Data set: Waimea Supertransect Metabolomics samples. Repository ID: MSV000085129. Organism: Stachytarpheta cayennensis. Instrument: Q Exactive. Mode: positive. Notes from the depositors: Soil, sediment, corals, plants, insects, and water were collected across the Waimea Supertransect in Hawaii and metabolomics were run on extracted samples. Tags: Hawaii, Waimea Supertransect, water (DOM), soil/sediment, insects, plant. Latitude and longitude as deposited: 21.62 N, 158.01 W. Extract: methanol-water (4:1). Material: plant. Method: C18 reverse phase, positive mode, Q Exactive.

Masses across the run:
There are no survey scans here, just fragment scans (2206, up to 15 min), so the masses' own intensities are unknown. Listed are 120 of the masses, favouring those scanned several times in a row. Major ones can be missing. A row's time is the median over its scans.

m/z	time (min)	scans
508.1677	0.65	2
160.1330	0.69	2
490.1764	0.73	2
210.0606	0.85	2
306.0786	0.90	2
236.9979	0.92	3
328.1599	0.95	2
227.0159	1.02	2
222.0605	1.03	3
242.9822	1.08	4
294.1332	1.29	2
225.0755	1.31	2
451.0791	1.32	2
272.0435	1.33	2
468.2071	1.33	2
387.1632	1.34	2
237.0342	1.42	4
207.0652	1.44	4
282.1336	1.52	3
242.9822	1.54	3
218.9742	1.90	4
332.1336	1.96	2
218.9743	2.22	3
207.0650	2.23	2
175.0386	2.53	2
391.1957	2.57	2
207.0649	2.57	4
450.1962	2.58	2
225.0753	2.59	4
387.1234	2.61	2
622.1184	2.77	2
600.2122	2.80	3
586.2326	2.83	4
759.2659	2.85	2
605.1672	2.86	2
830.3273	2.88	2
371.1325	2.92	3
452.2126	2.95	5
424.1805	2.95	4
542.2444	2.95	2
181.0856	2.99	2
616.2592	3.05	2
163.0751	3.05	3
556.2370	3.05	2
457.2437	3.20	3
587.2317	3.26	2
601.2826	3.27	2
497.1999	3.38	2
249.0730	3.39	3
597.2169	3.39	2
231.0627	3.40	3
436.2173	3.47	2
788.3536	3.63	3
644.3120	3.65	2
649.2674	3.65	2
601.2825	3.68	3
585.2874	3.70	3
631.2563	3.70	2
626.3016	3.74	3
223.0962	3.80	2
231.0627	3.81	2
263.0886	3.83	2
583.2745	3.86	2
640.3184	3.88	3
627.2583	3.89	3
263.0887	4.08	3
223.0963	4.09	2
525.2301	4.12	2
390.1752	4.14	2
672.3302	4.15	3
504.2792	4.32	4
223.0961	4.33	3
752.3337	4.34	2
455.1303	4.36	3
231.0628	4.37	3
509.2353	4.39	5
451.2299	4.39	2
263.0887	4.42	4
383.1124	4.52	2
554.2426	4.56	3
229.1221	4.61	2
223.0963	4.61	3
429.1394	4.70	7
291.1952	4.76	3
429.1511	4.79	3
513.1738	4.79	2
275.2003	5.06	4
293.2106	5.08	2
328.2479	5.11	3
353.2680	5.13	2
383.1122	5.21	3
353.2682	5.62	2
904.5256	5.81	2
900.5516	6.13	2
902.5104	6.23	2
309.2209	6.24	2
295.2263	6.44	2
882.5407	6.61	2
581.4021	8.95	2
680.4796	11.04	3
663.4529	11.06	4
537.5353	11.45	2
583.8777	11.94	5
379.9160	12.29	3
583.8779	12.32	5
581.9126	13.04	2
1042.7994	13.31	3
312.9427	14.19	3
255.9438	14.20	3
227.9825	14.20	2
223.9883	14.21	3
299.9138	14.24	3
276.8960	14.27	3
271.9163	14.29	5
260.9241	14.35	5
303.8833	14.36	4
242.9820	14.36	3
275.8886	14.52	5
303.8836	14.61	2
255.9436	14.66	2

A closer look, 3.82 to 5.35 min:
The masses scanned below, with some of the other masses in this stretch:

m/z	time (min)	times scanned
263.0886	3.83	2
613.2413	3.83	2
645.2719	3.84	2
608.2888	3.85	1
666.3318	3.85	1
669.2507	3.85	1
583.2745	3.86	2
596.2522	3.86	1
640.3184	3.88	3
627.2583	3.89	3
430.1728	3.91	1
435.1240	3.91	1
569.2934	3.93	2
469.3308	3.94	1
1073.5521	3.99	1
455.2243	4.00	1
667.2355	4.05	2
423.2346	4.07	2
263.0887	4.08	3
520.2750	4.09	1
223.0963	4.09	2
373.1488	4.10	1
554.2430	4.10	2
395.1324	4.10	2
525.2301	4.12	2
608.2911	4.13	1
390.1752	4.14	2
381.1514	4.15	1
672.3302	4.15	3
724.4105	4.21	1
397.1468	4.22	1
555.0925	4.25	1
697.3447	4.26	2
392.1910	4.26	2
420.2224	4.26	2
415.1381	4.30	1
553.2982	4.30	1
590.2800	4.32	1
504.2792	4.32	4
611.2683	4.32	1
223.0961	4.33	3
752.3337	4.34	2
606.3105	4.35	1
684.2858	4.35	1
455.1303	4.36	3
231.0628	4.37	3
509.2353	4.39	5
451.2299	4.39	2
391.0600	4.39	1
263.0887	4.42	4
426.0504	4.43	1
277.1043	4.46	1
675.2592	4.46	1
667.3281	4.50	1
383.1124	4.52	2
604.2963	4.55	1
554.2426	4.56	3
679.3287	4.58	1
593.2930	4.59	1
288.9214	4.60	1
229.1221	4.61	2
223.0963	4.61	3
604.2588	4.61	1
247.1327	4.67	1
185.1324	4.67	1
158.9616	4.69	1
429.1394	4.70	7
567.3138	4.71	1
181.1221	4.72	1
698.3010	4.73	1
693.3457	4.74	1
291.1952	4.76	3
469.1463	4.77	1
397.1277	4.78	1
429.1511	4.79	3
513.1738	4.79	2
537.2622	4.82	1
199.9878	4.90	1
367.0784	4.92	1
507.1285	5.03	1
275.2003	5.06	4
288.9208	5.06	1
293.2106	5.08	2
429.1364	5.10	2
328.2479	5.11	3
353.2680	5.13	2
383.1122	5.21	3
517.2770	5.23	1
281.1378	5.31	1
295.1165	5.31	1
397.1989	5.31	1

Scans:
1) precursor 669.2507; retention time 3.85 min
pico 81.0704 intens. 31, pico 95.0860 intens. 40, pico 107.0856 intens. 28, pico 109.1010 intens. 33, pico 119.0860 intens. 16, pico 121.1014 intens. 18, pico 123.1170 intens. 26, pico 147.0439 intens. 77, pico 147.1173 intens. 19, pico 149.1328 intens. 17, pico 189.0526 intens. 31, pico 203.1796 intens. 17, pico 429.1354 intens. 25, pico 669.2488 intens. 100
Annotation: Tentative composition C33H42NaO13+.
Annotated peaks:
- 81.0704 C6H9+
- 95.0860 C7H11+
- 107.0856 C8H11+
- 109.1010 C8H13+
- 119.0860 C9H11+
- 121.1014 C9H13+
- 123.1170 C9H15+
- 147.0439 C9H7O2+
- 147.1173 C11H15+
- 149.1328 C11H17+
- 189.0526 C9H10NaO3+
- 203.1796 C15H23+
- 429.1354 C17H26NaO11+
- 669.2488 precursor

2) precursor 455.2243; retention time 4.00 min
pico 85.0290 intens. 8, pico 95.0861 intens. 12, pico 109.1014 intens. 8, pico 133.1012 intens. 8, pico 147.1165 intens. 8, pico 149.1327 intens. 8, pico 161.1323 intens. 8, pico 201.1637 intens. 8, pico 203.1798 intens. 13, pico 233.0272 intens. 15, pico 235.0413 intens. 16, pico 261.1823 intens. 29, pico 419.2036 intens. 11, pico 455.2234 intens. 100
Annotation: Tentative composition C21H36NaO9+.
Annotated peaks:
- 85.0290 C4H5O2+
- 95.0861 C7H11+
- 109.1014 C8H13+
- 133.1012 C10H13+
- 147.1165 C11H15+
- 149.1327 C11H17+
- 161.1323 C12H17+
- 201.1637 C15H21+
- 203.1798 C15H23+
- 233.0272 C6H10NaO8+
- 261.1823 C15H26NaO2+
- 455.2234 precursor

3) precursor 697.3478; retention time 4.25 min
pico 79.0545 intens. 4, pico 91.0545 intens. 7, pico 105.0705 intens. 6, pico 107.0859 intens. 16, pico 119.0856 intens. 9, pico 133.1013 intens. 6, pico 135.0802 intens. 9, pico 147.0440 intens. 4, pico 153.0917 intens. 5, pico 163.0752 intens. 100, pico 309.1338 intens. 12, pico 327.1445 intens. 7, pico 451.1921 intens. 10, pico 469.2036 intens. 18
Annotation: Small ions: 135.0802 C9H11O+, 133.1013 C10H13+, 119.0856 C9H11+, 107.0859 C8H11+, 105.0705 C8H9+, 91.0545 C7H7+.

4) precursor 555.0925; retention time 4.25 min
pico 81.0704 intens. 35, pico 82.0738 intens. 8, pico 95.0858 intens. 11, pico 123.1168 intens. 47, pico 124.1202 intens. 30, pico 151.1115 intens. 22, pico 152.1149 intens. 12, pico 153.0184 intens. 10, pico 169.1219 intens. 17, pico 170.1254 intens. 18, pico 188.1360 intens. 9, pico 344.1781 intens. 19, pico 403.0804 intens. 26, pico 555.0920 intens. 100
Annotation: C30H19O11+; most likely C30H18O11 as [M+H]+. No structure assigned.

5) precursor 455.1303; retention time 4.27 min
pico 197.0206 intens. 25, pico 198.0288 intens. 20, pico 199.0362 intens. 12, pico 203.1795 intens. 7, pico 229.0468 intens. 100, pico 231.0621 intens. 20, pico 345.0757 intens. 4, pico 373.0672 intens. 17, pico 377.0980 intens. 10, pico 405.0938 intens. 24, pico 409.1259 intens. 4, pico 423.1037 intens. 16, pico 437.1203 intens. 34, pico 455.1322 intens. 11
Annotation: Tentative composition C22H24NaO9+.
Annotated peaks:
- 197.0206 C10H6NaO3+
- 198.0288 C10H7NaO3+•
- 199.0362 C10H8NaO3+
- 229.0468 C11H10NaO4+
- 231.0621 C11H12NaO4+
- 345.0757 C21H13O5+
- 423.1037 C21H20NaO8+ (CH4O lost)
- 437.1203 C22H22NaO8+ (H2O lost)
- 455.1322 precursor

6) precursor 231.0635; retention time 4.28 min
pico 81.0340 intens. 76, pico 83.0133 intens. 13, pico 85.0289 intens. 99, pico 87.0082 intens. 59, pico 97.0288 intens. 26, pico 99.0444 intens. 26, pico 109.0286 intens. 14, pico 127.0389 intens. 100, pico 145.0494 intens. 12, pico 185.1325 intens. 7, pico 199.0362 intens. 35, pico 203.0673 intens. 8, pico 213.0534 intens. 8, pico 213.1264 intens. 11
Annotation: Small ions: 127.0389 C6H7O3+, 109.0286 C6H5O2+, 99.0444 C5H7O2+, 97.0288 C5H5O2+, 87.0082 C3H3O3+, 85.0289 C4H5O2+, 83.0133 C4H3O2+, 81.0340 C5H5O+.

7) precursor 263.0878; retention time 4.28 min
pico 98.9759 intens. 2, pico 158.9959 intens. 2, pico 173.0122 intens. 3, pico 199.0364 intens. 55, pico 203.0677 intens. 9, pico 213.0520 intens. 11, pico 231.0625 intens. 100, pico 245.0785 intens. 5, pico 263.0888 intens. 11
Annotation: Precursor loses CH4O to 231.0625. Candidate ion formulas, none certain: C10H19N2O2S2+, score 0.72. If C10H19N2O2S2+: peaks explained: 245.0785 C10H17N2OS2+, 231.0625 C9H15N2OS2+, 213.0520 C9H13N2S2+, 203.0677 C8H15N2S2+, 199.0364 C8H11N2S2+.

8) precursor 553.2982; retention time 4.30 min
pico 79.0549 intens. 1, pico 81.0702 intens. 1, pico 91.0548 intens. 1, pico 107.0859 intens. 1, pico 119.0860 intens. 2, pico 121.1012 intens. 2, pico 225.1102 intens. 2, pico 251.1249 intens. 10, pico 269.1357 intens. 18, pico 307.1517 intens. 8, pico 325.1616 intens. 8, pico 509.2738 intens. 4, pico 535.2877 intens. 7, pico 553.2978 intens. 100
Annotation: Tentative composition C27H46NaO10+.
Annotated peaks:
- 79.0549 C6H7+
- 81.0702 C6H9+
- 91.0548 C7H7+
- 107.0859 C8H11+
- 119.0860 C9H11+
- 121.1012 C9H13+
- 225.1102 C10H18NaO4+
- 251.1249 C12H20NaO4+
- 269.1357 C12H22NaO5+
- 307.1517 C15H24NaO5+
- 325.1616 C15H26NaO6+
- 535.2877 C27H44NaO9+ (H2O lost)
- 553.2978 precursor

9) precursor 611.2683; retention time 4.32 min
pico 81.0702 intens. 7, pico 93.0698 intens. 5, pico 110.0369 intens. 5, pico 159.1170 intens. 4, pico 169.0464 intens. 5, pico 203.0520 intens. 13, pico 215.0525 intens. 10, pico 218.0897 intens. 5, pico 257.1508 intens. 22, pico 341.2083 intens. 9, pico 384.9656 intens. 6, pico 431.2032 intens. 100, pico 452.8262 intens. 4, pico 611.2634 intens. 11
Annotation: Tentative composition C28H44NaO13+.
Annotated peaks:
- 81.0702 C6H9+
- 93.0698 C7H9+
- 159.1170 C12H15+
- 169.0464 C6H10NaO4+
- 203.0520 C6H12NaO6+
- 215.0525 C7H12NaO6+
- 257.1508 C15H22NaO2+
- 341.2083 C20H30NaO3+
- 431.2032 C22H32NaO7+
- 611.2634 precursor

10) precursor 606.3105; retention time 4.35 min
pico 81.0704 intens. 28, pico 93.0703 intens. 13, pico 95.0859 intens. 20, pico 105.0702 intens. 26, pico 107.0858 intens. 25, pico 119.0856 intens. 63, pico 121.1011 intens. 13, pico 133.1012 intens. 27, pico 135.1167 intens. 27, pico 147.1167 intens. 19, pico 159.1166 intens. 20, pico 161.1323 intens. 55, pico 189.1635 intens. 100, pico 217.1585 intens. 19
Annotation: Tentative composition C28H48NO13+.
Annotated peaks:
- 81.0704 C6H9+
- 93.0703 C7H9+
- 95.0859 C7H11+
- 105.0702 C8H9+
- 107.0858 C8H11+
- 119.0856 C9H11+
- 121.1011 C9H13+
- 133.1012 C10H13+
- 135.1167 C10H15+
- 147.1167 C11H15+
- 159.1166 C12H15+
- 161.1323 C12H17+
- 189.1635 C14H21+
- 217.1585 C15H21O+

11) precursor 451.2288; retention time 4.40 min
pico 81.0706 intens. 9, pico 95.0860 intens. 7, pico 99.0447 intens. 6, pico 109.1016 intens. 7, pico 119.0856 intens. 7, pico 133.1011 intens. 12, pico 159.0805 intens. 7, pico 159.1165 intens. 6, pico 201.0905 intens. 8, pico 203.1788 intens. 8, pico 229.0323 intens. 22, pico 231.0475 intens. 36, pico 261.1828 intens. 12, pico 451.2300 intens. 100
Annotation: C22H36NaO8+; most likely C22H36O8 as [M+Na]+. No structure assigned.
Annotated peaks:
- 81.0706 C6H9+
- 95.0860 C7H11+
- 99.0447 C5H7O2+
- 109.1016 C8H13+
- 119.0856 C9H11+
- 133.1011 C10H13+
- 159.0805 C11H11O+
- 159.1165 C12H15+
- 201.0905 C13H13O2+
- 203.1788 C15H23+
- 229.0323 C7H10NaO7+
- 231.0475 C7H12NaO7+
- 261.1828 C15H26NaO2+
- 451.2300 precursor

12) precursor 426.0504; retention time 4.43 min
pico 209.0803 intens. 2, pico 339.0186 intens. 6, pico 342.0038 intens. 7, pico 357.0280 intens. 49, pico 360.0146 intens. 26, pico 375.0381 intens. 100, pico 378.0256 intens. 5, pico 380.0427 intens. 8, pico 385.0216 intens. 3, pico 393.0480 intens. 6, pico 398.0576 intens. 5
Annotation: Not annotated.

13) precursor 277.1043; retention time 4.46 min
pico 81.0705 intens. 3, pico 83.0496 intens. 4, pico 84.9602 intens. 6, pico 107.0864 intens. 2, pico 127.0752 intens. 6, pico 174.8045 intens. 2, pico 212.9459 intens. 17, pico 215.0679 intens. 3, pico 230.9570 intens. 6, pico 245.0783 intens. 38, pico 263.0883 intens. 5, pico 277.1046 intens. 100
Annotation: C13H18NaO5+; most likely C13H18O5 as [M+Na]+. No structure assigned.
Annotated peaks:
- 81.0705 C6H9+
- 83.0496 C5H7O+
- 107.0864 C8H11+
- 127.0752 C7H11O2+
- 215.0679 C11H12NaO3+ (C2H6O2 lost)
- 245.0783 C12H14NaO4+ (CH4O lost)
- 263.0883 C12H16NaO5+ (CH2 lost)
- 277.1046 precursor

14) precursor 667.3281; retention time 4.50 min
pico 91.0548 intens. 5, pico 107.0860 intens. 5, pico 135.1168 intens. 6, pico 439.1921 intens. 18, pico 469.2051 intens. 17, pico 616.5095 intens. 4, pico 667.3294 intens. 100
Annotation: Tentative composition C32H52NaO13+.
Annotated peaks:
- 91.0548 C7H7+
- 107.0860 C8H11+
- 135.1168 C10H15+
- 469.2051 C21H34NaO10+
- 667.3294 precursor

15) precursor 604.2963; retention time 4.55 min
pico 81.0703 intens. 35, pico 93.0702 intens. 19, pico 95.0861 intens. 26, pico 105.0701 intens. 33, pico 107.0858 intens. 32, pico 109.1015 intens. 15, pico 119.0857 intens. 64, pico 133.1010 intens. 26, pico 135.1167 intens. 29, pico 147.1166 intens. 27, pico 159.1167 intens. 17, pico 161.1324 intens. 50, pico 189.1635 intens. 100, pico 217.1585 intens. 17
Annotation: Tentative composition C28H46NO13+. Another ion of the same compound would help confirm this.
Annotated peaks:
- 81.0703 C6H9+
- 93.0702 C7H9+
- 95.0861 C7H11+
- 105.0701 C8H9+
- 107.0858 C8H11+
- 109.1015 C8H13+
- 119.0857 C9H11+
- 133.1010 C10H13+
- 135.1167 C10H15+
- 147.1166 C11H15+
- 159.1167 C12H15+
- 161.1324 C12H17+
- 189.1635 C14H21+
- 217.1585 C15H21O+

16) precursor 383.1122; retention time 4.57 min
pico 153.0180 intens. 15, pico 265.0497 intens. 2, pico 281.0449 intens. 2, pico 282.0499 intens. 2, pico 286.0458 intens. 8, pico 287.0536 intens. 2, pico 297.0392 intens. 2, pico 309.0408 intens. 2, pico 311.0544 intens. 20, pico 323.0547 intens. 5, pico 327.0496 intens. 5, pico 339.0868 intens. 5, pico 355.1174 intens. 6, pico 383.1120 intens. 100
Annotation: C21H19O7+; most likely C21H18O7 as [M+H]+. No structure assigned.
Annotated peaks:
- 153.0180 C7H5O4+
- 265.0497 C16H9O4+
- 281.0449 C16H9O5+
- 297.0392 C16H9O6+ (C5H10O lost)
- 311.0544 C17H11O6+ (C4H8O lost)
- 323.0547 C18H11O6+ (C3H8O lost)
- 327.0496 C17H11O7+ (C4H8 lost)
- 339.0868 C19H15O6+ (C2H4O lost)
- 355.1174 C20H19O6+ (CO lost)
- 383.1120 precursor

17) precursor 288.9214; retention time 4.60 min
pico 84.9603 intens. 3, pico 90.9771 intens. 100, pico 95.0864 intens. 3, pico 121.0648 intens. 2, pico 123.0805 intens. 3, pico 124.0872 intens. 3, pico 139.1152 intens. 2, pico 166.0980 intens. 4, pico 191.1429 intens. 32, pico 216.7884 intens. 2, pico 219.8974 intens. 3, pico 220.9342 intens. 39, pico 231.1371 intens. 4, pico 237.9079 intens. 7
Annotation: Likely inorganic or metal-containing ion.

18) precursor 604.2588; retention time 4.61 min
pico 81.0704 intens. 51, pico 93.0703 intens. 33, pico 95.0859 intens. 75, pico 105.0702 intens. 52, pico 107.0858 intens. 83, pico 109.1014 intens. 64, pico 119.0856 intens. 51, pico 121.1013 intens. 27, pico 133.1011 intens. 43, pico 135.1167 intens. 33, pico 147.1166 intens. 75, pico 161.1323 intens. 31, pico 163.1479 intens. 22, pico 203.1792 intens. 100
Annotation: C27H42NO14+; most likely C27H38O14 as [M+NH4]+. No structure assigned.
Annotated peaks:
- 81.0704 C6H9+
- 93.0703 C7H9+
- 95.0859 C7H11+
- 105.0702 C8H9+
- 107.0858 C8H11+
- 109.1014 C8H13+
- 119.0856 C9H11+
- 121.1013 C9H13+
- 133.1011 C10H13+
- 135.1167 C10H15+
- 147.1166 C11H15+
- 161.1323 C12H17+
- 163.1479 C12H19+
- 203.1792 C15H23+

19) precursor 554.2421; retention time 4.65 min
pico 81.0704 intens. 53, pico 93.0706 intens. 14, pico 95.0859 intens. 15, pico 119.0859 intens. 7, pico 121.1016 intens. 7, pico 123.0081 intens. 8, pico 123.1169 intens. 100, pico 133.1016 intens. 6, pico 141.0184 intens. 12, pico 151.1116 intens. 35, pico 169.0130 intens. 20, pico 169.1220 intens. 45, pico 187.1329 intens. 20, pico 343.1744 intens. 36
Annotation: Small ions: 169.1220 C10H17O2+, 151.1116 C10H15O+, 141.0184 C6H5O4+, 133.1016 C10H13+, 123.1169 C9H15+, 121.1016 C9H13+, 119.0859 C9H11+, 95.0859 C7H11+, 81.0704 C6H9+.

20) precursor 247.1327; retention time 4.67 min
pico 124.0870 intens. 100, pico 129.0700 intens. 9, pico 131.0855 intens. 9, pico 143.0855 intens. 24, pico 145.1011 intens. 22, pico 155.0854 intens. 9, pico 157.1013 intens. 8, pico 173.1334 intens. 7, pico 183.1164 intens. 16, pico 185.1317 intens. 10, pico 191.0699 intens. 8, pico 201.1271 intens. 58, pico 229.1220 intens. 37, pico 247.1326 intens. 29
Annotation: Ion formula C15H19O3+; adduct and structure open.
Annotated peaks:
- 129.0700 C10H9+
- 131.0855 C10H11+
- 143.0855 C11H11+
- 145.1011 C11H13+
- 155.0854 C12H11+ (C3H8O3 lost)
- 157.1013 C12H13+ (C3H6O3 lost)
- 173.1334 C13H17+ (C2H2O3 lost)
- 183.1164 C14H15+ (CH2O2 + H2O lost)
- 185.1317 C14H17+ (CH2O3 lost)
- 191.0699 C11H11O3+ (C4H8 lost)
- 201.1271 C14H17O+ (CH2O2 lost)
- 229.1220 C15H17O2+ (H2O lost)
- 247.1326 precursor

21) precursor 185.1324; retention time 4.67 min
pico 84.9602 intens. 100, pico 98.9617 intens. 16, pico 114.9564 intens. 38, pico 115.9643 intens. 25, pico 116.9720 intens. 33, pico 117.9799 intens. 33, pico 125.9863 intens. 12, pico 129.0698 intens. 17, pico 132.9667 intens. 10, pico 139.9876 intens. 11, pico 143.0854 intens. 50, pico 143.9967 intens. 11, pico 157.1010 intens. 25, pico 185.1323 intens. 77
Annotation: Tentative composition C14H17+. Possibly formed in the source. Some main peaks are unassigned, so the spectrum may be mixed.

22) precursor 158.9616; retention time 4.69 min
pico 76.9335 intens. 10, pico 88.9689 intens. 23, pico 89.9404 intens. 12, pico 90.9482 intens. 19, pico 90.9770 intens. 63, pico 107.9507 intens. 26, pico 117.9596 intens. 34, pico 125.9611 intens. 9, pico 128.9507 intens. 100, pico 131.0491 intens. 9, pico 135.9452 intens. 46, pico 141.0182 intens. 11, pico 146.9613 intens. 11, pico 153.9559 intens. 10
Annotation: Likely salt cluster ion.

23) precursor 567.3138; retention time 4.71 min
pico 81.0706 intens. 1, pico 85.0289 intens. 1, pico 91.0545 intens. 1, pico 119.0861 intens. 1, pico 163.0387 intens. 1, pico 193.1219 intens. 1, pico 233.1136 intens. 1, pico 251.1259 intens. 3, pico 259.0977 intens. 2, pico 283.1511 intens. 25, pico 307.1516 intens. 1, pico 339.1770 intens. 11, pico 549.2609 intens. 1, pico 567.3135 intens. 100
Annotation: C28H48NaO10+; most likely C28H48O10 as [M+Na]+. No structure assigned. A better scan would help confirm this.
Annotated peaks:
- 85.0289 C4H5O2+
- 91.0545 C7H7+
- 163.0387 C9H7O3+
- 193.1219 C12H17O2+
- 251.1259 C12H20NaO4+
- 283.1511 C13H24NaO5+
- 307.1516 C15H24NaO5+
- 339.1770 C16H28NaO6+
- 567.3135 precursor

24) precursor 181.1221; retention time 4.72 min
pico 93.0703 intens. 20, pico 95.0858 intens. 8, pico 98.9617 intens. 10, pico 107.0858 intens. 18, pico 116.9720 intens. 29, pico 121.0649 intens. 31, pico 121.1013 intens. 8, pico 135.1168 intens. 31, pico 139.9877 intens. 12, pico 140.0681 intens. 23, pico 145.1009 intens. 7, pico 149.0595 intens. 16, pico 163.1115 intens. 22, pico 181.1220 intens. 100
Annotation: Likely Dihydroactinidiolide, CC1(C)CCCC2(C)OC(=O)C=C12 (C11H16O2, [M+H]+).
Annotated peaks:
- 93.0703 C7H9+ (C4H8O2 lost)
- 95.0858 C7H11+ (C4H6O2 lost)
- 107.0858 C8H11+ (C3H6O2 lost)
- 121.0649 C8H9O+ (C3H8O lost)
- 121.1013 C9H13+ (C2H4O2 lost)
- 135.1168 C10H15+ (CH2O2 lost)
- 145.1009 C11H13+ (2 H2O lost)
- 163.1115 C11H15O+ (H2O lost)
- 181.1220 precursor
Structure candidates for C11H16O2 [M+H]+, most likely first:
- Dihydroactinidiolide, CC1(C)CCCC2(C)OC(=O)C=C12 (87%)
- something else (13%)

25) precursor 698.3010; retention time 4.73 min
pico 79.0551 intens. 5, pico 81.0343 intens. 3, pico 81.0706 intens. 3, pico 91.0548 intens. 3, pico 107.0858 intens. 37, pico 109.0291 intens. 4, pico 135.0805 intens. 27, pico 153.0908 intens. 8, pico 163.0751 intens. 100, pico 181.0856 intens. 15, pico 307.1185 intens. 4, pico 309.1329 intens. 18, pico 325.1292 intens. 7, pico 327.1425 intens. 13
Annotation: Tentative composition C33H48NO15+.
Annotated peaks:
- 79.0551 C6H7+
- 107.0858 C8H11+
- 135.0805 C9H11O+
- 153.0908 C9H13O2+
- 163.0751 C10H11O2+
- 181.0856 C10H13O3+
- 307.1185 C16H19O6+
- 309.1329 C16H21O6+
- 325.1292 C16H21O7+

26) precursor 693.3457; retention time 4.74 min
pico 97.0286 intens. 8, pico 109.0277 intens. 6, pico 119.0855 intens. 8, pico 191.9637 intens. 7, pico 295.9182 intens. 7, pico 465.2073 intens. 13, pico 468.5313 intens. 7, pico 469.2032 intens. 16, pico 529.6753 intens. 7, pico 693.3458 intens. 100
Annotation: Tentative composition C34H54NaO13+.

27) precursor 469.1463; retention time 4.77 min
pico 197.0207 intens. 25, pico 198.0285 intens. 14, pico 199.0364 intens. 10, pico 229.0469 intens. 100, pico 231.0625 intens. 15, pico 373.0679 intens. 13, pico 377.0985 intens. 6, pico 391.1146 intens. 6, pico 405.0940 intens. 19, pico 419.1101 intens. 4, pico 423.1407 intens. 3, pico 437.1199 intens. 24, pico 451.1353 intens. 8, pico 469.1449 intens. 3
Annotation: Tentative composition C23H26NaO9+. Possibly formed in the source.
Annotated peaks:
- 197.0207 C10H6NaO3+
- 198.0285 C10H7NaO3+•
- 199.0364 C10H8NaO3+
- 229.0469 C11H10NaO4+
- 231.0625 C11H12NaO4+
- 377.0985 C20H18NaO6+ (C3H8O3 lost)
- 391.1146 C21H20NaO6+ (C2H6O3 lost)
- 437.1199 C22H22NaO8+ (CH4O lost)
- 451.1353 C23H24NaO8+ (H2O lost)
- 469.1449 precursor

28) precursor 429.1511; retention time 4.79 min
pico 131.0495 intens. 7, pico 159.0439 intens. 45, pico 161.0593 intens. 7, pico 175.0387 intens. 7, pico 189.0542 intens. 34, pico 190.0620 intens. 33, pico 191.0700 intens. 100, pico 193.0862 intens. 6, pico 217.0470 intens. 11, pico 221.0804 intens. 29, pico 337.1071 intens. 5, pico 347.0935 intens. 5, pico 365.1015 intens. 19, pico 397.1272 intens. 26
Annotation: Candidate ion formulas, none certain: C21H26NaO8+, score 0.33.

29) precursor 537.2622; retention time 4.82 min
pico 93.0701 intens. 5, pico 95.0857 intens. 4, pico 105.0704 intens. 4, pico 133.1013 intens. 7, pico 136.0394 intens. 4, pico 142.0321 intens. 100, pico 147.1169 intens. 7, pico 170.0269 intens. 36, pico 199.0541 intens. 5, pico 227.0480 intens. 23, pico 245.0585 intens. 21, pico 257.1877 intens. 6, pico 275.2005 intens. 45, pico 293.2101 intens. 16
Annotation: Small ions: 147.1169 C11H15+, 133.1013 C10H13+, 93.0701 C7H9+. Candidate ion formulas, none certain: C27H41N2O7S+, score 0.42.

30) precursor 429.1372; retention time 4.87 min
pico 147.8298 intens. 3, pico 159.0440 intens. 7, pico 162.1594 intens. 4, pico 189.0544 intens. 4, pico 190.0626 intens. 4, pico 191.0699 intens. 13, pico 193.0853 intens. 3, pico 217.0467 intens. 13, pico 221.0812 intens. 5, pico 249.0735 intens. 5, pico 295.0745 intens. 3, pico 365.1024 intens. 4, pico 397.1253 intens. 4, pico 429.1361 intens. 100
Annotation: Tentative composition C17H26NaO11+. Another ion of the same compound would help confirm this.
Annotated peaks:
- 159.0440 C10H7O2+
- 189.0544 C11H9O3+
- 190.0626 C11H10O3+•
- 191.0699 C11H11O3+
- 193.0853 C11H13O3+
- 217.0467 C10H10NaO4+
- 221.0812 C12H13O4+
- 249.0735 C11H14NaO5+
- 429.1361 precursor

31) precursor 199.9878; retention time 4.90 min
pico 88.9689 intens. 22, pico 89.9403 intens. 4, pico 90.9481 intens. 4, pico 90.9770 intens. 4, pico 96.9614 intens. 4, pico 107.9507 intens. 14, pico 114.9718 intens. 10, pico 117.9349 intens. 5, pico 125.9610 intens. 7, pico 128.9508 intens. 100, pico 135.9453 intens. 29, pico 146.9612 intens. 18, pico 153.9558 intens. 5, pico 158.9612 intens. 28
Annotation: Likely inorganic or metal-containing ion.

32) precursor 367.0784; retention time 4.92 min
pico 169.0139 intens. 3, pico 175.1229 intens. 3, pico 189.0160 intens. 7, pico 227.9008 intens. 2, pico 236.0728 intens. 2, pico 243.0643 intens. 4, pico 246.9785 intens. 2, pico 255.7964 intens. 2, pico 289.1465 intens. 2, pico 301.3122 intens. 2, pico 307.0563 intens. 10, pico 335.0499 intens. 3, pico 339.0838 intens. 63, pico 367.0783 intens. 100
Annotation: C18H16NaO7+; most likely C18H16O7 as [M+Na]+. No structure assigned.
Annotated peaks:
- 169.0139 C7H5O5+
- 189.0160 C8H6NaO4+
- 243.0643 C14H11O4+
- 339.0838 C17H16NaO6+ (CO lost)
- 367.0783 precursor

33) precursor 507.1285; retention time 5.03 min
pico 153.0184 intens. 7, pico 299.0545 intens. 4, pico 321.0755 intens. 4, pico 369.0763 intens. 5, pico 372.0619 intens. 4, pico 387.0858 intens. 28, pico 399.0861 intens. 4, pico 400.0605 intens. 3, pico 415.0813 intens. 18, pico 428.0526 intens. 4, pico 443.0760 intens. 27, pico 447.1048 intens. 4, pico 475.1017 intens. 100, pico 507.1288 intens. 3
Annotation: Precursor loses CH4O to 475.1017. Candidate ion formulas, none certain: C27H23O10+, score 0.79. If C27H23O10+: assigned ions: 475.1017 C26H19O9+, 443.0760 C25H15O8+, 415.0813 C24H15O7+, 387.0858 C23H15O6+, 369.0763 C23H13O5+, 153.0184 C7H5O4+.

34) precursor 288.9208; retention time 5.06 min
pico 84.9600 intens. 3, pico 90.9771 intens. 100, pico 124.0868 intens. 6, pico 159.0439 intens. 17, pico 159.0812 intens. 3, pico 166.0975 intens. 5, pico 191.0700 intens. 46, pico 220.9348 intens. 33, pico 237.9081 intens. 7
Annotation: Likely inorganic or metal-containing ion. A better scan would help confirm this.

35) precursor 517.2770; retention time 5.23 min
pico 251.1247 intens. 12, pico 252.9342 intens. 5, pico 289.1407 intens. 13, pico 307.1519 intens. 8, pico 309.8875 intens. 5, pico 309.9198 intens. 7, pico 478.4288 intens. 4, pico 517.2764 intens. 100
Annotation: Tentative composition C27H42NaO8+.
Annotated peaks:
- 251.1247 C12H20NaO4+
- 289.1407 C15H22NaO4+
- 307.1519 C15H24NaO5+
- 517.2764 precursor

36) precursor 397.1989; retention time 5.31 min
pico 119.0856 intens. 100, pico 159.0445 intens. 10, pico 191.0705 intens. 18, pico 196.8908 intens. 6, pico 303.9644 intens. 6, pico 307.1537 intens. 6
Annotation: Small ions: 119.0856 C9H11+. Candidate ion formulas, none certain: C17H34O8P+, score 0.23.

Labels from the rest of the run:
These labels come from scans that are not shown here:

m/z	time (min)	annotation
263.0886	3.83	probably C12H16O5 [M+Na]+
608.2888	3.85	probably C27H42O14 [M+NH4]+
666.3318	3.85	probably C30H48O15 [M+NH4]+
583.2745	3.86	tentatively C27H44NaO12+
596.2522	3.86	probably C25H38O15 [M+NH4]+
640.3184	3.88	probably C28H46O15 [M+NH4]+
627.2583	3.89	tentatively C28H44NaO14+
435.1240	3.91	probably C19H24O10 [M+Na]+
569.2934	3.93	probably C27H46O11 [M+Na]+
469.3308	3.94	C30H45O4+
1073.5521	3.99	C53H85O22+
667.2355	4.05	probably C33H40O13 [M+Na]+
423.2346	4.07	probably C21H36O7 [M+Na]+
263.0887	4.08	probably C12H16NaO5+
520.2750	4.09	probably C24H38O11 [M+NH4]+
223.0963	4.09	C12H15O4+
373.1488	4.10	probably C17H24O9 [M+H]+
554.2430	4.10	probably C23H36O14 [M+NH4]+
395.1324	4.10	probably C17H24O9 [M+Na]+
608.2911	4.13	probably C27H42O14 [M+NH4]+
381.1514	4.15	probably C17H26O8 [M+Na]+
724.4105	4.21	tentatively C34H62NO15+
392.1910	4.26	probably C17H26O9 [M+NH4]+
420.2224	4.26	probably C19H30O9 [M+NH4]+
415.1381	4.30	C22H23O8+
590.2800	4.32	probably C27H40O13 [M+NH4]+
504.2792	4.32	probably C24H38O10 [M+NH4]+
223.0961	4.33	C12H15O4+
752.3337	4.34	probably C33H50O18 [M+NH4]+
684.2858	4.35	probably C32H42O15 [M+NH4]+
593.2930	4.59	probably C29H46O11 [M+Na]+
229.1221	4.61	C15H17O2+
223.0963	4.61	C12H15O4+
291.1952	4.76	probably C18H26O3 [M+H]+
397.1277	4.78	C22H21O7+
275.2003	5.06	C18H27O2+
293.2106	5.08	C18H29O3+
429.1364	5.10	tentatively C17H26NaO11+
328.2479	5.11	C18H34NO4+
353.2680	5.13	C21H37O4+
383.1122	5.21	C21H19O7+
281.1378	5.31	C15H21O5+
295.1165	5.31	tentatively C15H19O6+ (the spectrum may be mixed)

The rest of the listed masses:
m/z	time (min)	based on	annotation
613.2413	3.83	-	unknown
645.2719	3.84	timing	probably [M+Na]+ of the molecule that gives 640.3184 (C28H46O15)
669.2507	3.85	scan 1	tentatively C33H42NaO13+
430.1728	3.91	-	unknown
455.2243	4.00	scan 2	tentatively C21H36NaO9+
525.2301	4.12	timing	probably [M+Na]+ of the molecule that gives 520.2750 (C24H38O11)
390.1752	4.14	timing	probably [M+NH4]+ of the molecule that gives 373.1488 (C17H24O9)
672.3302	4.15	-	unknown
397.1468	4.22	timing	probably [M+Na]+ of the molecule that gives 392.1910 (C17H26O9)
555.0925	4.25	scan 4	probably C30H18O11 [M+H]+
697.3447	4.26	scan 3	unknown
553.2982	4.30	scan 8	tentatively C27H46NaO10+
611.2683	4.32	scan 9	tentatively C28H44NaO13+
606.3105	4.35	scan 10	tentatively C28H48NO13+
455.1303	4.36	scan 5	tentatively C22H24NaO9+
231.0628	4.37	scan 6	unknown
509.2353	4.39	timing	probably [M+Na]+ of the molecule that gives 504.2792 (C24H38O10)
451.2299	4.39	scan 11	probably C22H36O8 [M+Na]+
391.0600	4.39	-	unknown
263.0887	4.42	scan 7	unknown
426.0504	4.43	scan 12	unknown
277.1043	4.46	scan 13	probably C13H18O5 [M+Na]+
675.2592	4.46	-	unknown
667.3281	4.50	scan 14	tentatively C32H52NaO13+
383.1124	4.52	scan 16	probably C21H18O7 [M+H]+
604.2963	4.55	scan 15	tentatively C28H46NO13+
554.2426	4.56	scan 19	unknown
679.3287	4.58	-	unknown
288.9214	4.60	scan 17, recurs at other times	probably an inorganic or metal-containing ion (perhaps background, or a peak's tail)
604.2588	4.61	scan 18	probably C27H38O14 [M+NH4]+
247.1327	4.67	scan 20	C15H19O3+
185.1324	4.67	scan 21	tentatively C14H17+ (the spectrum may be mixed)
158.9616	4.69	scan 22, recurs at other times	probably a salt cluster ion (perhaps background, or a peak's tail)
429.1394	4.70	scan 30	tentatively C17H26NaO11+
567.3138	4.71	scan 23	probably C28H48O10 [M+Na]+
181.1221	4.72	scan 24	likely Dihydroactinidiolide, C11H16O2 [M+H]+
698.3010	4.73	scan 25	tentatively C33H48NO15+
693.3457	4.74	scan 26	tentatively C34H54NaO13+
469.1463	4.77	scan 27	tentatively C23H26NaO9+
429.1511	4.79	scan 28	unknown
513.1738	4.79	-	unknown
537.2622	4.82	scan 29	unknown
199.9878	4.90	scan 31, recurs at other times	probably an inorganic or metal-containing ion (perhaps background, or a peak's tail)
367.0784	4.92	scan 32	probably C18H16O7 [M+Na]+
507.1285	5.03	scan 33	unknown
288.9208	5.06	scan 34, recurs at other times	probably an inorganic or metal-containing ion (perhaps background, or a peak's tail)
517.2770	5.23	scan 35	tentatively C27H42NaO8+
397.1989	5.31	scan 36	unknown

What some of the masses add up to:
- At 3.88 min, 2 masses probably come from one molecule, C28H46O15: 640.3184 [M+NH4]+ and 645.2719 [M+Na]+.
- At 4.09 min, 2 masses probably come from one molecule, C24H38O11: 520.2750 [M+NH4]+ and 525.2301 [M+Na]+.
- At 4.10 min, 2 masses probably come from one molecule, C17H24O9: 373.1488 [M+H]+ and 390.1752 [M+NH4]+.
- At 4.26 min, 2 masses probably come from one molecule, C17H26O9: 392.1910 [M+NH4]+ and 397.1468 [M+Na]+.
- At 4.32 min, 2 masses probably come from one molecule, C24H38O10: 504.2792 [M+NH4]+ and 509.2353 [M+Na]+.